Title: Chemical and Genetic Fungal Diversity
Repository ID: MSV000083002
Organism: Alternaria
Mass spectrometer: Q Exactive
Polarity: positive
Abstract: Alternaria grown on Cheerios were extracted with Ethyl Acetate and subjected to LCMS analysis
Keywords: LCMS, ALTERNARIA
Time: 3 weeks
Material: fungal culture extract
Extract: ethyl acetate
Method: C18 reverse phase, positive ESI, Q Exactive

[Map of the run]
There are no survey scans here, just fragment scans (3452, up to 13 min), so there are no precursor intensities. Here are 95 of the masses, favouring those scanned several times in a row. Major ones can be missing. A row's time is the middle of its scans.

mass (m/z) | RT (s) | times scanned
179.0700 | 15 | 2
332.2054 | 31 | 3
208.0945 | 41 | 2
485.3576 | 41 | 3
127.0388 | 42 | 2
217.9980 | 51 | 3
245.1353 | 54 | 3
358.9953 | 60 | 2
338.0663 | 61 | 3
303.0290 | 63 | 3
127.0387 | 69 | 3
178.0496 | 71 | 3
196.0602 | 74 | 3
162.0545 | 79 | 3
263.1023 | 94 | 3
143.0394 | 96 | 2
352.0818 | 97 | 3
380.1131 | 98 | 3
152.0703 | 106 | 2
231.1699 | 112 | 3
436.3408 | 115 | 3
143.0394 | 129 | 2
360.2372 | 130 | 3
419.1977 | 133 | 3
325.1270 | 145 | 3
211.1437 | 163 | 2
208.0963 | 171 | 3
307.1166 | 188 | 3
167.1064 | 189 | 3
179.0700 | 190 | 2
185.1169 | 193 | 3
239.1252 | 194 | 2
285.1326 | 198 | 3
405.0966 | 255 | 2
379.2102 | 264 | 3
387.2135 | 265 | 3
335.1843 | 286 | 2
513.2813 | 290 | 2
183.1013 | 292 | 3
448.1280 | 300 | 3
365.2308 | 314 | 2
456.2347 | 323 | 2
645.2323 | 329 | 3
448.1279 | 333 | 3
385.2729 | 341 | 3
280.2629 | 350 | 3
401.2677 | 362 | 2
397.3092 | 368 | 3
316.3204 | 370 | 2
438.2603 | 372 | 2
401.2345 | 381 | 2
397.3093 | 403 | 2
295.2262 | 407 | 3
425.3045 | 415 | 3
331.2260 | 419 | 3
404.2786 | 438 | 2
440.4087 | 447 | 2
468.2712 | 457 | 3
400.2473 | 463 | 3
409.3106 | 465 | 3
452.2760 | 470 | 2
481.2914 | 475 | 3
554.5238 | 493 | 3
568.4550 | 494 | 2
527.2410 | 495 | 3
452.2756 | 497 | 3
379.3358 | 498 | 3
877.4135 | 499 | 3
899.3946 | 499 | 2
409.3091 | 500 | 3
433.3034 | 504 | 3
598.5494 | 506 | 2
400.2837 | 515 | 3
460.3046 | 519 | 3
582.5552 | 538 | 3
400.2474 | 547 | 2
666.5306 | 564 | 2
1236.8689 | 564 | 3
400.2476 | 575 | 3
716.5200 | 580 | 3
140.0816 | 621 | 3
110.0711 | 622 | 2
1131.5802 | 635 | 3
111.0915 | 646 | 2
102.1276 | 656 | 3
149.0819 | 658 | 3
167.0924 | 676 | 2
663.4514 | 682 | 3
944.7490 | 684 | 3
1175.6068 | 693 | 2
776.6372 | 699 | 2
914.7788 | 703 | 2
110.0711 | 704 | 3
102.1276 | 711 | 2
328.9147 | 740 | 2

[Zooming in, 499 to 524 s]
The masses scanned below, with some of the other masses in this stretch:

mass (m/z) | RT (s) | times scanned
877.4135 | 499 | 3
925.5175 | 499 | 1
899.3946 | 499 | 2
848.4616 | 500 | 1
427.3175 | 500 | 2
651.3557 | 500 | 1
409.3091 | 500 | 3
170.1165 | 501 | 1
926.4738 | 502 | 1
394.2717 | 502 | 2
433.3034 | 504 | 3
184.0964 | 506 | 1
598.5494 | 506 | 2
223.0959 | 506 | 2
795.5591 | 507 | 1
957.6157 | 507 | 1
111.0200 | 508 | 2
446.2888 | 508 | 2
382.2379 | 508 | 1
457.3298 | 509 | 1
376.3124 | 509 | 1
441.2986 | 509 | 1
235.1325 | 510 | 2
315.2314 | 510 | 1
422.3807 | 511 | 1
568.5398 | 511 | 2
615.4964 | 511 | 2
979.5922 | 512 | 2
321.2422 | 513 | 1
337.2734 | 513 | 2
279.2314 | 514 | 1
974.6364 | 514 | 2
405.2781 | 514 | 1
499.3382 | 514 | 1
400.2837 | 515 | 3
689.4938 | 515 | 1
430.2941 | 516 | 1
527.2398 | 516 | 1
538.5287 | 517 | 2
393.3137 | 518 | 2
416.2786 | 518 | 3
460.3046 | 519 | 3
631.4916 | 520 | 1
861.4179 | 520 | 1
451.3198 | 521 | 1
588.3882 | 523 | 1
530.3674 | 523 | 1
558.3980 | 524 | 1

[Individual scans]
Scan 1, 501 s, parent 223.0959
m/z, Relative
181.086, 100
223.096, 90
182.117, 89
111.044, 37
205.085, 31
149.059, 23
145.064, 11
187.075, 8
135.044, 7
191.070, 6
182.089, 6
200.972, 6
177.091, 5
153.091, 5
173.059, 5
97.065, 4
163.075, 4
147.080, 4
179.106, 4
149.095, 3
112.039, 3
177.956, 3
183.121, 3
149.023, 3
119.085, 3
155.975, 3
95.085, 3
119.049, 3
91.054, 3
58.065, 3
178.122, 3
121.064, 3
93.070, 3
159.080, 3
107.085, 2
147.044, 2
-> C12H15O4+; most likely C12H14O4 as [M+H]+. No structure assigned. Estimated probability 0.95.
Annotated peaks:
- 97.065 C6H9O+
- 111.044 C6H7O2+
- 135.044 C8H7O2+
- 145.064 C10H9O+
- 147.080 C10H11O+
- 149.059 C9H9O2+
- 153.091 C9H13O2+
- 163.075 C10H11O2+
- 173.059 C11H9O2+
- 177.091 C11H13O2+
- 179.106 C11H15O2+
- 181.086 C10H13O3+
- 187.075 C12H11O2+
- 191.070 C11H11O3+
- 205.085 C12H13O3+
- 223.096 precursor

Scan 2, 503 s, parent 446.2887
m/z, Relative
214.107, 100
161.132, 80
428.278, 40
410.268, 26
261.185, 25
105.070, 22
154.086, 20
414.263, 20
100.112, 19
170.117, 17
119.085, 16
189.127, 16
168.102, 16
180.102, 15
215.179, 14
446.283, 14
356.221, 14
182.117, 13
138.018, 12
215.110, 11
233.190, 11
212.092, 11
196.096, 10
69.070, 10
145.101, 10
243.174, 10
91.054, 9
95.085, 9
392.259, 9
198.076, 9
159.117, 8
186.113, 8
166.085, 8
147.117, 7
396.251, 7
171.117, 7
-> C26H40NO5+; most likely C26H39NO5 as [M+H]+. No structure assigned. Estimated probability 0.95.
Annotated peaks:
- 69.070 C5H9+
- 91.054 C7H7+
- 95.085 C7H11+
- 100.112 C6H14N+
- 105.070 C8H9+
- 119.085 C9H11+
- 138.018 C6H4NO3+
- 145.101 C11H13+
- 147.117 C11H15+
- 154.086 C8H12NO2+
- 159.117 C12H15+
- 161.132 C12H17+
- 166.085 C9H12NO2+
- 168.102 C9H14NO2+
- 170.117 C9H16NO2+
- 171.117 C13H15+
- 180.102 C10H14NO2+
- 182.117 C10H16NO2+
- 186.113 C9H16NO3+
- 189.127 C13H17O+
- 196.096 C10H14NO3+
- 198.076 C9H12NO4+
- 212.092 C10H14NO4+
- 214.107 C10H16NO4+
- 215.179 C16H23+
- 233.190 C16H25O+
- 243.174 C17H23O+
- 261.185 C17H25O2+
- 356.221 C22H30NO3+
- 392.259 C26H34NO2+
- 396.251 C25H34NO3+
- 410.268 C26H36NO3+
- 414.263 C25H36NO4+
- 428.278 C26H38NO4+

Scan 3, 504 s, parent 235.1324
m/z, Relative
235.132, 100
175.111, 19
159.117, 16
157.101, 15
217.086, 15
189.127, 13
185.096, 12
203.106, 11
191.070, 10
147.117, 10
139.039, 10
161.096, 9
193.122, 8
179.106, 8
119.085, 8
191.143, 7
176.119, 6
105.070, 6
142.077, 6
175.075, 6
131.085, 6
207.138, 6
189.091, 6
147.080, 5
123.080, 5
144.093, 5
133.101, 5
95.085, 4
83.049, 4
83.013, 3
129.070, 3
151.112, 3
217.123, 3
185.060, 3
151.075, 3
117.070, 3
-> Composition C14H19O3+; not identified further. Estimated probability 1.00. Class: Pyrans.
Annotated peaks:
- 83.013 C4H3O2+
- 83.049 C5H7O+
- 95.085 C7H11+
- 105.070 C8H9+
- 117.070 C9H9+
- 119.085 C9H11+
- 123.080 C8H11O+
- 129.070 C10H9+
- 131.085 C10H11+
- 133.101 C10H13+
- 139.039 C7H7O3+
- 142.077 C11H10+•
- 144.093 C11H12+•
- 147.080 C10H11O+
- 147.117 C11H15+
- 151.075 C9H11O2+
- 151.112 C10H15O+
- 157.101 C12H13+
- 159.117 C12H15+
- 161.096 C11H13O+
- 175.075 C11H11O2+
- 175.111 C12H15O+
- 176.119 C12H16O+•
- 179.106 C11H15O2+
- 185.096 C13H13O+
- 189.091 C12H13O2+
- 189.127 C13H17O+
- 191.070 C11H11O3+
- 191.143 C13H19O+
- 193.122 C12H17O2+
- 203.106 C13H15O2+
- 207.138 C13H19O2+
- 235.132 precursor

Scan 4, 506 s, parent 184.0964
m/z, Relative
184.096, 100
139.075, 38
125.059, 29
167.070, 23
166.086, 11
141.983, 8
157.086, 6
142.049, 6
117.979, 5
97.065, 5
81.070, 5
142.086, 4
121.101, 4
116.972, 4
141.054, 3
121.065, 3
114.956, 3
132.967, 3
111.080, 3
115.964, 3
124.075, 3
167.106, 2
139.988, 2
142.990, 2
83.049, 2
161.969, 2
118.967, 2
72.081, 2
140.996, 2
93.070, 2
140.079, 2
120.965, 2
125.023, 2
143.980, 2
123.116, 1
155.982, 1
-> Composition C9H14NO3+; not identified further. Estimated probability 0.99.
Candidates for C9H13NO3 [M+H]+, with the chance of each:
- 0.10 3-Aipta, CC(=O)C1=C(O)C(C(C)C)NC1=O
- 0.90 something else
Annotated peaks:
- 72.081 C4H10N+
- 81.070 C6H9+
- 83.049 C5H7O+
- 93.070 C7H9+
- 97.065 C6H9O+
- 111.080 C7H11O+
- 121.065 C8H9O+
- 124.075 C7H10NO+
- 125.023 C6H5O3+
- 125.059 C7H9O2+
- 139.075 C8H11O2+
- 141.054 C7H9O3+
- 142.049 C6H8NO3+
- 142.086 C7H12NO2+
- 157.086 C8H13O3+
- 166.086 C9H12NO2+
- 167.070 C9H11O3+
- 184.096 precursor

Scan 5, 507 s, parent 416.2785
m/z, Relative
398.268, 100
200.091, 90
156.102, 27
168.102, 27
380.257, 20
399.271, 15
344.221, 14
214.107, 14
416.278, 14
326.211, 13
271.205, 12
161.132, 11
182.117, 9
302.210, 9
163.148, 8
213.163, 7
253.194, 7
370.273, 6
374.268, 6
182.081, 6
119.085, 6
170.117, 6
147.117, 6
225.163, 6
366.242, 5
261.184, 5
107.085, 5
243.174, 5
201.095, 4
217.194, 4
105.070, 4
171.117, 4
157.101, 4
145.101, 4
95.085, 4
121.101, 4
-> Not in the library, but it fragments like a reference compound (CCC(C)c1c(O)c(C(=O)C2C3C(C)CC(C)CC3C=CC2C2(C)OC2C)c(O)n1C) offset by -14.0157 = -CH2. Ion C25H38NO4+, neutral C25H37NO4. Probably one CH2 fewer (demethylated form or lower homolog); the site is not known. Treat the relationship as a lead only.
Annotated peaks:
- 95.085 C7H11+
- 105.070 C8H9+
- 107.085 C8H11+
- 119.085 C9H11+
- 145.101 C11H13+
- 147.117 C11H15+
- 156.102 C8H14NO2+
- 157.101 C12H13+
- 161.132 C12H17+
- 163.148 C12H19+
- 168.102 C9H14NO2+
- 170.117 C9H16NO2+
- 171.117 C13H15+
- 182.081 C9H12NO3+
- 182.117 C10H16NO2+
- 200.091 C9H14NO4+
- 213.163 C16H21+
- 214.107 C10H16NO4+
- 217.194 C16H25+
- 225.163 C17H21+
- 243.174 C17H23O+
- 261.184 C17H25O2+
- 302.210 C19H28NO2+
- 326.211 C21H28NO2+
- 344.221 C21H30NO3+
- 370.273 C24H36NO2+
- 374.268 C23H36NO3+
- 380.257 C25H34NO2+
- 398.268 C25H36NO3+
- 416.278 precursor

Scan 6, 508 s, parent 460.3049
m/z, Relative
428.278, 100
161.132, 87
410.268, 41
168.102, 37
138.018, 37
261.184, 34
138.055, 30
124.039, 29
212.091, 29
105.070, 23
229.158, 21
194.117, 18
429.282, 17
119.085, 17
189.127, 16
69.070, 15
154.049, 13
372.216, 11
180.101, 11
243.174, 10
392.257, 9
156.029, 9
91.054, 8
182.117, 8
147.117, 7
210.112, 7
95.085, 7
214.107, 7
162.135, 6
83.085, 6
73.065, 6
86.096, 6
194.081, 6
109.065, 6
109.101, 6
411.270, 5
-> Composition C27H42NO5+; not identified further. Estimated probability 0.96.
Annotated peaks:
- 69.070 C5H9+
- 73.065 C4H9O+
- 83.085 C6H11+
- 86.096 C5H12N+
- 91.054 C7H7+
- 95.085 C7H11+
- 105.070 C8H9+
- 109.065 C7H9O+
- 109.101 C8H13+
- 119.085 C9H11+
- 124.039 C6H6NO2+
- 138.018 C6H4NO3+
- 138.055 C7H8NO2+
- 147.117 C11H15+
- 154.049 C7H8NO3+
- 156.029 C6H6NO4+
- 161.132 C12H17+
- 168.102 C9H14NO2+
- 180.101 C10H14NO2+
- 182.117 C10H16NO2+
- 189.127 C13H17O+
- 194.081 C10H12NO3+
- 194.117 C11H16NO2+
- 210.112 C11H16NO3+
- 212.091 C10H14NO4+
- 214.107 C10H16NO4+
- 229.158 C16H21O+
- 243.174 C17H23O+
- 261.184 C17H25O2+
- 372.216 C22H30NO4+
- 392.257 C26H34NO2+
- 410.268 C26H36NO3+
- 428.278 C26H38NO4+

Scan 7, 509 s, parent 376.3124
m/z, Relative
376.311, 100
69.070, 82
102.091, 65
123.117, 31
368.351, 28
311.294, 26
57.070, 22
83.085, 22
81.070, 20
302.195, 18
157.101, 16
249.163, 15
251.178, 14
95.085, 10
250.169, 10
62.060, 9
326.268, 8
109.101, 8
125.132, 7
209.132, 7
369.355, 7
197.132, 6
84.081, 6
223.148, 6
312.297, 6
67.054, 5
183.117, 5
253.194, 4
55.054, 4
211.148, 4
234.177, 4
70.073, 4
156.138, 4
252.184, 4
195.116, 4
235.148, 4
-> By mass alone: 157.101 C12H13+, 125.132 C9H17+, 123.117 C9H15+, 109.101 C8H13+, 102.091 C5H12NO+, 95.085 C7H11+, 84.081 C5H10N+, 83.085 C6H11+, 81.070 C6H9+, 69.070 C5H9+, 67.054 C5H7+, 62.060 C2H8NO+, 57.070 C4H9+.

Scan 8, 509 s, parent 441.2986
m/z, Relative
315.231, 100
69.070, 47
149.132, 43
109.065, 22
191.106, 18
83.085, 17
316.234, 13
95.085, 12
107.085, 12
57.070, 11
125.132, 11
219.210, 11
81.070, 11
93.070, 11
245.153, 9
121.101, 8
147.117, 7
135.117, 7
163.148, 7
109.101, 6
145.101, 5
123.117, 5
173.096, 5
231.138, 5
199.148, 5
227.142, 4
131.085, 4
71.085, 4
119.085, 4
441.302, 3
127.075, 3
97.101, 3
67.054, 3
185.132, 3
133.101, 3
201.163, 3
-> Ion formula probably C28H41O4+. Estimated probability 0.88.
Annotated peaks:
- 57.070 C4H9+
- 69.070 C5H9+
- 81.070 C6H9+
- 83.085 C6H11+
- 93.070 C7H9+
- 95.085 C7H11+
- 107.085 C8H11+
- 109.065 C7H9O+
- 109.101 C8H13+
- 123.117 C9H15+
- 125.132 C9H17+
- 131.085 C10H11+
- 135.117 C10H15+
- 145.101 C11H13+
- 147.117 C11H15+
- 149.132 C11H17+
- 163.148 C12H19+
- 173.096 C12H13O+
- 191.106 C12H15O2+
- 199.148 C15H19+
- 219.210 C16H27+
- 227.142 C16H19O+
- 231.138 C15H19O2+
- 245.153 C16H21O2+
- 315.231 C21H31O2+
- 441.302 precursor

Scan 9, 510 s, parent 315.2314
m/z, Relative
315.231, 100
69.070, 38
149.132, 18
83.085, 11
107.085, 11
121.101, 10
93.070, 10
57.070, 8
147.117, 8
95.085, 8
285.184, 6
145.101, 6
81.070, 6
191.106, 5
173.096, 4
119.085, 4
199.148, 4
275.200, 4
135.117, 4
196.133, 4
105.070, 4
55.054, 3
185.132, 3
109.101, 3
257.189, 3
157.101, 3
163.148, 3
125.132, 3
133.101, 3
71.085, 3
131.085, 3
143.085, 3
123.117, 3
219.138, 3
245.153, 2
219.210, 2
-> Composition C21H31O2+; not identified further. Estimated probability 1.00.
Annotated peaks:
- 55.054 C4H7+
- 57.070 C4H9+
- 69.070 C5H9+
- 71.085 C5H11+
- 81.070 C6H9+
- 83.085 C6H11+
- 93.070 C7H9+
- 95.085 C7H11+
- 105.070 C8H9+
- 107.085 C8H11+
- 109.101 C8H13+
- 119.085 C9H11+
- 123.117 C9H15+
- 125.132 C9H17+
- 131.085 C10H11+
- 133.101 C10H13+
- 135.117 C10H15+
- 143.085 C11H11+
- 145.101 C11H13+
- 147.117 C11H15+
- 149.132 C11H17+
- 157.101 C12H13+
- 163.148 C12H19+
- 173.096 C12H13O+
- 185.132 C14H17+
- 191.106 C12H15O2+
- 199.148 C15H19+
- 219.138 C14H19O2+
- 219.210 C16H27+
- 245.153 C16H21O2+
- 257.189 C18H25O+
- 275.200 C18H27O2+
- 285.184 C19H25O2+
- 315.231 precursor

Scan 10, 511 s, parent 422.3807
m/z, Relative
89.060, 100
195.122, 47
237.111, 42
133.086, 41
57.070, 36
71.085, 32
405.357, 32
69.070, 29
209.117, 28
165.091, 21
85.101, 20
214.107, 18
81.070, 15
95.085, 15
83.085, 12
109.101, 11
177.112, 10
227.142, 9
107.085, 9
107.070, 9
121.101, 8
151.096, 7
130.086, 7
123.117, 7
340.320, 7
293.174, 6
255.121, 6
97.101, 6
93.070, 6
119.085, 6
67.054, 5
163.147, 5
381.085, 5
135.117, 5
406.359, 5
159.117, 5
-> By mass alone: 135.117 C10H15+, 133.086 C6H13O3+, 130.086 C6H12NO2+, 123.117 C9H15+, 119.085 C9H11+, 109.101 C8H13+, 107.085 C8H11+, 107.070 C4H11O3+, 97.101 C7H13+, 95.085 C7H11+, 93.070 C7H9+, 89.060 C4H9O2+, 85.101 C6H13+, 83.085 C6H11+, 81.070 C6H9+, 71.085 C5H11+, 69.070 C5H9+, 67.054 C5H7+, 57.070 C4H9+. Often a marker: 133.086 (polyethylene glycol unit), 89.060 (polyethylene glycol unit); isomers are possible.

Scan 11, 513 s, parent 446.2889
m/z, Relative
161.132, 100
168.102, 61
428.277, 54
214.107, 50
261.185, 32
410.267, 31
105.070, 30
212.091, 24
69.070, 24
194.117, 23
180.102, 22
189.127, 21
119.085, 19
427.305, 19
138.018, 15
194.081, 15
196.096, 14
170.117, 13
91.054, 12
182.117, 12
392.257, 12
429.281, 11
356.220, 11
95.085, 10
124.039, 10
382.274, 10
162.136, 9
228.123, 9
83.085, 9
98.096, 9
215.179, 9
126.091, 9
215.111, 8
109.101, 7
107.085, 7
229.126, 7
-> C26H40NO5+; most likely C26H39NO5 as [M+H]+. No structure assigned. Estimated probability 0.94.
Annotated peaks:
- 69.070 C5H9+
- 83.085 C6H11+
- 91.054 C7H7+
- 95.085 C7H11+
- 98.096 C6H12N+
- 105.070 C8H9+
- 107.085 C8H11+
- 109.101 C8H13+
- 119.085 C9H11+
- 124.039 C6H6NO2+
- 126.091 C7H12NO+
- 138.018 C6H4NO3+
- 161.132 C12H17+
- 168.102 C9H14NO2+
- 170.117 C9H16NO2+
- 180.102 C10H14NO2+
- 182.117 C10H16NO2+
- 189.127 C13H17O+
- 194.081 C10H12NO3+
- 194.117 C11H16NO2+
- 196.096 C10H14NO3+
- 212.091 C10H14NO4+
- 214.107 C10H16NO4+
- 215.179 C16H23+
- 228.123 C11H18NO4+
- 261.185 C17H25O2+
- 356.220 C22H30NO3+
- 382.274 C25H36NO2+
- 392.257 C26H34NO2+
- 410.267 C26H36NO3+

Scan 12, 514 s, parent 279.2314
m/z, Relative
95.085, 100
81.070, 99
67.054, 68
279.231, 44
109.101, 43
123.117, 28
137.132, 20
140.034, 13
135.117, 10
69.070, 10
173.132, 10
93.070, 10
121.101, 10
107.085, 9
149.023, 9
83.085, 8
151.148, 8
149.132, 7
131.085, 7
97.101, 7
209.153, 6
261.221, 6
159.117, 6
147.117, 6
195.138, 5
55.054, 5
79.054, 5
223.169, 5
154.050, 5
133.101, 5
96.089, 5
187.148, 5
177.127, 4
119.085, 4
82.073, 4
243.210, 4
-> Composition C18H31O2+; not identified further. Estimated probability 1.00.
Annotated peaks:
- 55.054 C4H7+
- 67.054 C5H7+
- 69.070 C5H9+
- 79.054 C6H7+
- 81.070 C6H9+
- 83.085 C6H11+
- 93.070 C7H9+
- 95.085 C7H11+
- 97.101 C7H13+
- 107.085 C8H11+
- 109.101 C8H13+
- 119.085 C9H11+
- 123.117 C9H15+
- 131.085 C10H11+
- 133.101 C10H13+
- 135.117 C10H15+
- 137.132 C10H17+
- 147.117 C11H15+
- 149.132 C11H17+
- 151.148 C11H19+
- 177.127 C12H17O+
- 195.138 C12H19O2+
- 209.153 C13H21O2+
- 223.169 C14H23O2+
- 243.210 C18H27+
- 261.221 C18H29O+
- 279.231 precursor

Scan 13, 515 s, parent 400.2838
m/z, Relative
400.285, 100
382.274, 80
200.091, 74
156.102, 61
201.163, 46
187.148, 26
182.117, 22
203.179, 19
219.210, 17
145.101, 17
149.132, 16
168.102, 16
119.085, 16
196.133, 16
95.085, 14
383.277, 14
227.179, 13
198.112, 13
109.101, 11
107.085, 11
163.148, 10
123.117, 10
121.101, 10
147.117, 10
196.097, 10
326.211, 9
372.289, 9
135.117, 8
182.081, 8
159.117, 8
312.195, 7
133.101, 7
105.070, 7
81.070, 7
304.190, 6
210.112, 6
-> C25H38NO3+; most likely C25H37NO3 as [M+H]+. No structure assigned. Estimated probability 0.92.
Candidates for C25H37NO3 [M+H]+, with the chance of each:
- 0.42 CC=C(C)C1C(C)=CC2CCCC(C)C2C1C(=O)C1=C(O)C(C(C)C)N(C)C1=O
- 0.04 CC=C(C)C1C(C)=CC2CCCC(C)C2C1C(O)=C1C(=O)NC(C(C)CC)C1=O (in silico)
- 0.54 something else
Annotated peaks:
- 81.070 C6H9+
- 95.085 C7H11+
- 105.070 C8H9+
- 107.085 C8H11+
- 109.101 C8H13+
- 119.085 C9H11+
- 123.117 C9H15+
- 133.101 C10H13+
- 135.117 C10H15+
- 145.101 C11H13+
- 147.117 C11H15+
- 149.132 C11H17+
- 156.102 C8H14NO2+
- 159.117 C12H15+
- 163.148 C12H19+
- 168.102 C9H14NO2+
- 182.081 C9H12NO3+
- 182.117 C10H16NO2+
- 187.148 C14H19+
- 196.097 C10H14NO3+
- 196.133 C11H18NO2+
- 198.112 C10H16NO3+
- 201.163 C15H21+
- 203.179 C15H23+
- 210.112 C11H16NO3+
- 219.210 C16H27+
- 227.179 C17H23+
- 304.190 C18H26NO3+
- 312.195 C20H26NO2+
- 326.211 C21H28NO2+
- 372.289 C24H38NO2+
- 382.274 C25H36NO2+
- 400.285 precursor

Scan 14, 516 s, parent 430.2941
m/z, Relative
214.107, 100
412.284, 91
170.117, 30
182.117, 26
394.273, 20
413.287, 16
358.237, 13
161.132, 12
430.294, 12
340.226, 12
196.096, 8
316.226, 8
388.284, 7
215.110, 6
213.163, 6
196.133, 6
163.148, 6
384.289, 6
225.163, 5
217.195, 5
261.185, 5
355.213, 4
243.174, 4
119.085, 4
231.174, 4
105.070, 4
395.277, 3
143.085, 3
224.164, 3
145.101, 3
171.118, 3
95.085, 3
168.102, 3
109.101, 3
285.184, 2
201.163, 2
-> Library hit: CCC(C)c1c(O)c(C(=O)C2C3C(C)CC(C)CC3C=CC2C2(C)OC2C)c(O)n1C; C26H39NO4; [M+H]+.
Annotated peaks:
- 95.085 C7H11+
- 105.070 C8H9+
- 109.101 C8H13+
- 119.085 C9H11+
- 143.085 C11H11+
- 145.101 C11H13+
- 161.132 C12H17+
- 163.148 C12H19+
- 168.102 C9H14NO2+ (piece *c1c(O)c(C(C)CC)n(C)c1O)
- 170.117 C9H16NO2+ (piece *c1c(O)c(C(C)CC)n(C)c1O)
- 182.117 C10H16NO2+
- 196.096 C10H14NO3+ (piece *C(=O)c1c(O)c(C(C)CC)n(C)c1O)
- 196.133 C11H18NO2+
- 201.163 C15H21+
- 213.163 C16H21+
- 214.107 C10H16NO4+
- 217.195 C16H25+
- 224.164 C13H22NO2+
- 225.163 C17H21+
- 231.174 C16H23O+
- 243.174 C17H23O+
- 261.185 C17H25O2+ (piece *C(=O)C1C2C(C)CC(C)CC2C=CC1C1(C)OC1C)
- 285.184 C19H25O2+
- 316.226 C20H30NO2+
- 340.226 C22H30NO2+
- 358.237 C22H32NO3+ (piece *C1C=CC2CC(C)CC(C)C2C1C(=O)c1c(O)c(C(C)CC)n(C)c1O)
- 384.289 C25H38NO2+
- 388.284 C24H38NO3+
- 394.273 C26H36NO2+
- 412.284 C26H38NO3+
- 430.294 precursor

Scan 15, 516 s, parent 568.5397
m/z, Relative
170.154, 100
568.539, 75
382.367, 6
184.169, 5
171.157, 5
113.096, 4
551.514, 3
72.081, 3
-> Ion formula probably C34H70N3O3+. Another ion of the same compound would help confirm this. Estimated probability 0.52.
Annotated peaks:
- 113.096 C7H13O+
- 170.154 C10H20NO+
- 184.169 C11H22NO+
- 382.367 C24H48NO2+
- 568.539 precursor

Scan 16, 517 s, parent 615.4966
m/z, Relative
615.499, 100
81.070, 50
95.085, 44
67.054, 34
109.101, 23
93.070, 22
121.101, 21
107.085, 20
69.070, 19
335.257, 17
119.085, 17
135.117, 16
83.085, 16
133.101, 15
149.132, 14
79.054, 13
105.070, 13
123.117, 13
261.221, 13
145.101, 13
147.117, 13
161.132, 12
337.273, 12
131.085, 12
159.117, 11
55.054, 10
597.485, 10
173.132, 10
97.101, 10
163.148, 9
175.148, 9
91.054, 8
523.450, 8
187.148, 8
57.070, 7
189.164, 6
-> C39H67O5+; most likely C39H66O5 as [M+H]+. No structure assigned. Estimated probability 0.96.
Annotated peaks:
- 55.054 C4H7+
- 57.070 C4H9+
- 67.054 C5H7+
- 69.070 C5H9+
- 79.054 C6H7+
- 81.070 C6H9+
- 83.085 C6H11+
- 91.054 C7H7+
- 93.070 C7H9+
- 95.085 C7H11+
- 97.101 C7H13+
- 105.070 C8H9+
- 107.085 C8H11+
- 109.101 C8H13+
- 119.085 C9H11+
- 123.117 C9H15+
- 131.085 C10H11+
- 133.101 C10H13+
- 135.117 C10H15+
- 145.101 C11H13+
- 147.117 C11H15+
- 149.132 C11H17+
- 159.117 C12H15+
- 161.132 C12H17+
- 163.148 C12H19+
- 173.132 C13H17+
- 175.148 C13H19+
- 187.148 C14H19+
- 189.164 C14H21+
- 261.221 C18H29O+
- 335.257 C21H35O3+
- 337.273 C21H37O3+
- 523.450 C36H59O2+
- 615.499 precursor

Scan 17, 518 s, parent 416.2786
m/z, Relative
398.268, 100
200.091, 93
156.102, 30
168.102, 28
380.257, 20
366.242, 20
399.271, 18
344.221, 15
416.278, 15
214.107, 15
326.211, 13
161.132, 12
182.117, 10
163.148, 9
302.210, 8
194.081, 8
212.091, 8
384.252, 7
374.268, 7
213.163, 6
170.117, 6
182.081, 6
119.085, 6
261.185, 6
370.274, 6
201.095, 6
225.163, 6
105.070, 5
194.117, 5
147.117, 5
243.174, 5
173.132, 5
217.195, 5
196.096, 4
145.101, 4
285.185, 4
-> Level 3: related to the [M+H]+ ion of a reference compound, CCC(C)c1c(O)c(C(=O)C2C3C(C)CC(C)CC3C=CC2C2(C)OC2C)c(O)n1C, with -CH2 (-14.0157 Da). So [M+H]+ of C25H37NO4. Reads as one CH2 fewer (demethylated form or lower homolog). The formula is firmer than the structure.
Annotated peaks:
- 105.070 C8H9+
- 119.085 C9H11+
- 145.101 C11H13+
- 147.117 C11H15+
- 156.102 C8H14NO2+
- 161.132 C12H17+
- 163.148 C12H19+
- 168.102 C9H14NO2+
- 170.117 C9H16NO2+
- 182.081 C9H12NO3+
- 182.117 C10H16NO2+
- 196.096 C10H14NO3+
- 200.091 C9H14NO4+
- 213.163 C16H21+
- 214.107 C10H16NO4+
- 217.195 C16H25+
- 225.163 C17H21+
- 243.174 C17H23O+
- 261.185 C17H25O2+
- 285.185 C19H25O2+
- 302.210 C19H28NO2+
- 326.211 C21H28NO2+
- 344.221 C21H30NO3+
- 370.274 C24H36NO2+
- 374.268 C23H36NO3+
- 380.257 C25H34NO2+
- 398.268 C25H36NO3+
- 416.278 precursor

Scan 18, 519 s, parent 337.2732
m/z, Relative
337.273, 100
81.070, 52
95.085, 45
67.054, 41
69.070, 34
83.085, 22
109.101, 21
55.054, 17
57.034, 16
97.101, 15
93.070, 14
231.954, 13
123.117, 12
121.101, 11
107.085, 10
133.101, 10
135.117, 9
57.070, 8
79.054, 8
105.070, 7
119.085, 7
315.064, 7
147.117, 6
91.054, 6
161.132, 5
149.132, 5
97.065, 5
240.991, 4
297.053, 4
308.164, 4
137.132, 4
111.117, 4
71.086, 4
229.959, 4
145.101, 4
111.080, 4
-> Composition C21H37O3+; not identified further. Estimated probability 1.00.
Annotated peaks:
- 55.054 C4H7+
- 57.034 C3H5O+
- 57.070 C4H9+
- 67.054 C5H7+
- 69.070 C5H9+
- 71.086 C5H11+
- 79.054 C6H7+
- 81.070 C6H9+
- 83.085 C6H11+
- 91.054 C7H7+
- 93.070 C7H9+
- 95.085 C7H11+
- 97.065 C6H9O+
- 97.101 C7H13+
- 105.070 C8H9+
- 107.085 C8H11+
- 109.101 C8H13+
- 111.080 C7H11O+
- 111.117 C8H15+
- 119.085 C9H11+
- 123.117 C9H15+
- 133.101 C10H13+
- 135.117 C10H15+
- 137.132 C10H17+
- 145.101 C11H13+
- 147.117 C11H15+
- 149.132 C11H17+
- 161.132 C12H17+
- 337.273 precursor

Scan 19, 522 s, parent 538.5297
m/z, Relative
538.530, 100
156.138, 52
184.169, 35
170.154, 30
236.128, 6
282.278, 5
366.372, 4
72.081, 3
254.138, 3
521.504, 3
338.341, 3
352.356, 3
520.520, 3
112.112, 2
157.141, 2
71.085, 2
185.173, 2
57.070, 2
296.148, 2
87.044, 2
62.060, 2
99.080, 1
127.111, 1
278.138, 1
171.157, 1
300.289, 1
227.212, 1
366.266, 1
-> C33H68N3O2+; most likely C33H67N3O2 as [M+H]+. No structure assigned. Estimated probability 0.83.
Annotated peaks:
- 72.081 C4H10N+
- 112.112 C7H14N+
- 156.138 C9H18NO+
- 170.154 C10H20NO+
- 184.169 C11H22NO+
- 282.278 C18H36NO+
- 338.341 C22H44NO+
- 352.356 C23H46NO+
- 366.372 C24H48NO+
- 520.520 C33H66N3O+
- 521.504 C33H65N2O2+
- 538.530 precursor

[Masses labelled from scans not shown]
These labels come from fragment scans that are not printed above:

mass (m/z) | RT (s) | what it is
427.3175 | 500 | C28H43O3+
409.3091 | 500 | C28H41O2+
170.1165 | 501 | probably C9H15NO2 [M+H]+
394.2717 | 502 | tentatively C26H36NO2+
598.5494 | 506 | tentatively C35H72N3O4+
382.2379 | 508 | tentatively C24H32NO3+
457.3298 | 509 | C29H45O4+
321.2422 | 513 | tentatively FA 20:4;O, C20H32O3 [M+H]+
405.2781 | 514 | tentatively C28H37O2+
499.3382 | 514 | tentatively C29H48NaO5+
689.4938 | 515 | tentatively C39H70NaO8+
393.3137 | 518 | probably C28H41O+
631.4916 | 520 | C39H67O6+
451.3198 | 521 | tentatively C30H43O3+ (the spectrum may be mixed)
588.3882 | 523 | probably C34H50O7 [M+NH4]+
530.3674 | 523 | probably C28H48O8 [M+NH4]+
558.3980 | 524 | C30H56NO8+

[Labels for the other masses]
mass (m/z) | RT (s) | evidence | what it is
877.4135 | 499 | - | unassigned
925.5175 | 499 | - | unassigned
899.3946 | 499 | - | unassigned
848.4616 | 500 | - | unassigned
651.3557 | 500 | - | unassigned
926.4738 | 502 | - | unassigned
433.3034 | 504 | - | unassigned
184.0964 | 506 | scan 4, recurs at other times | C9H14NO3+ (perhaps background, or a peak's tail)
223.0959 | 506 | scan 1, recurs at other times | probably C12H14O4 [M+H]+ (perhaps background, or a peak's tail)
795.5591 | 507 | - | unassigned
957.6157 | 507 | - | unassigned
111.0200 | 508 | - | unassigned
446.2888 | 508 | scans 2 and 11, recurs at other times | probably C26H39NO5 [M+H]+ (perhaps background, or a peak's tail)
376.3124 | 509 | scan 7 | unassigned
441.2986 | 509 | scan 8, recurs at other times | tentatively C28H41O4+ (perhaps background, or a peak's tail)
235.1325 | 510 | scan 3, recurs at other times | C14H19O3+ (perhaps background, or a peak's tail)
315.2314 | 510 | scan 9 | C21H31O2+
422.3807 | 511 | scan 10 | unassigned
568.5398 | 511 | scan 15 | tentatively C34H70N3O3+
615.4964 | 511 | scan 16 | probably C39H66O5 [M+H]+
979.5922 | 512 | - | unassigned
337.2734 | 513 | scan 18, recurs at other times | C21H37O3+ (perhaps background, or a peak's tail)
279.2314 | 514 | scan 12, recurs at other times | C18H31O2+ (perhaps background, or a peak's tail)
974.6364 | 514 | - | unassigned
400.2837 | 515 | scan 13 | probably C25H37NO3 [M+H]+
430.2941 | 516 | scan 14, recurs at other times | putatively CCC(C)c1c(O)c(C(=O)C2C3C(C)CC(C)CC3C=CC2C2(C)OC2C)c(O)n1C, C26H39NO4 [M+H]+ (perhaps background, or a peak's tail)
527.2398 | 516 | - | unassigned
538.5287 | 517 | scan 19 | probably C33H67N3O2 [M+H]+
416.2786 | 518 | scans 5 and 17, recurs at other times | probably C25H37NO4 [M+H]+ (perhaps background, or a peak's tail)
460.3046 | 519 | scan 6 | C27H42NO5+
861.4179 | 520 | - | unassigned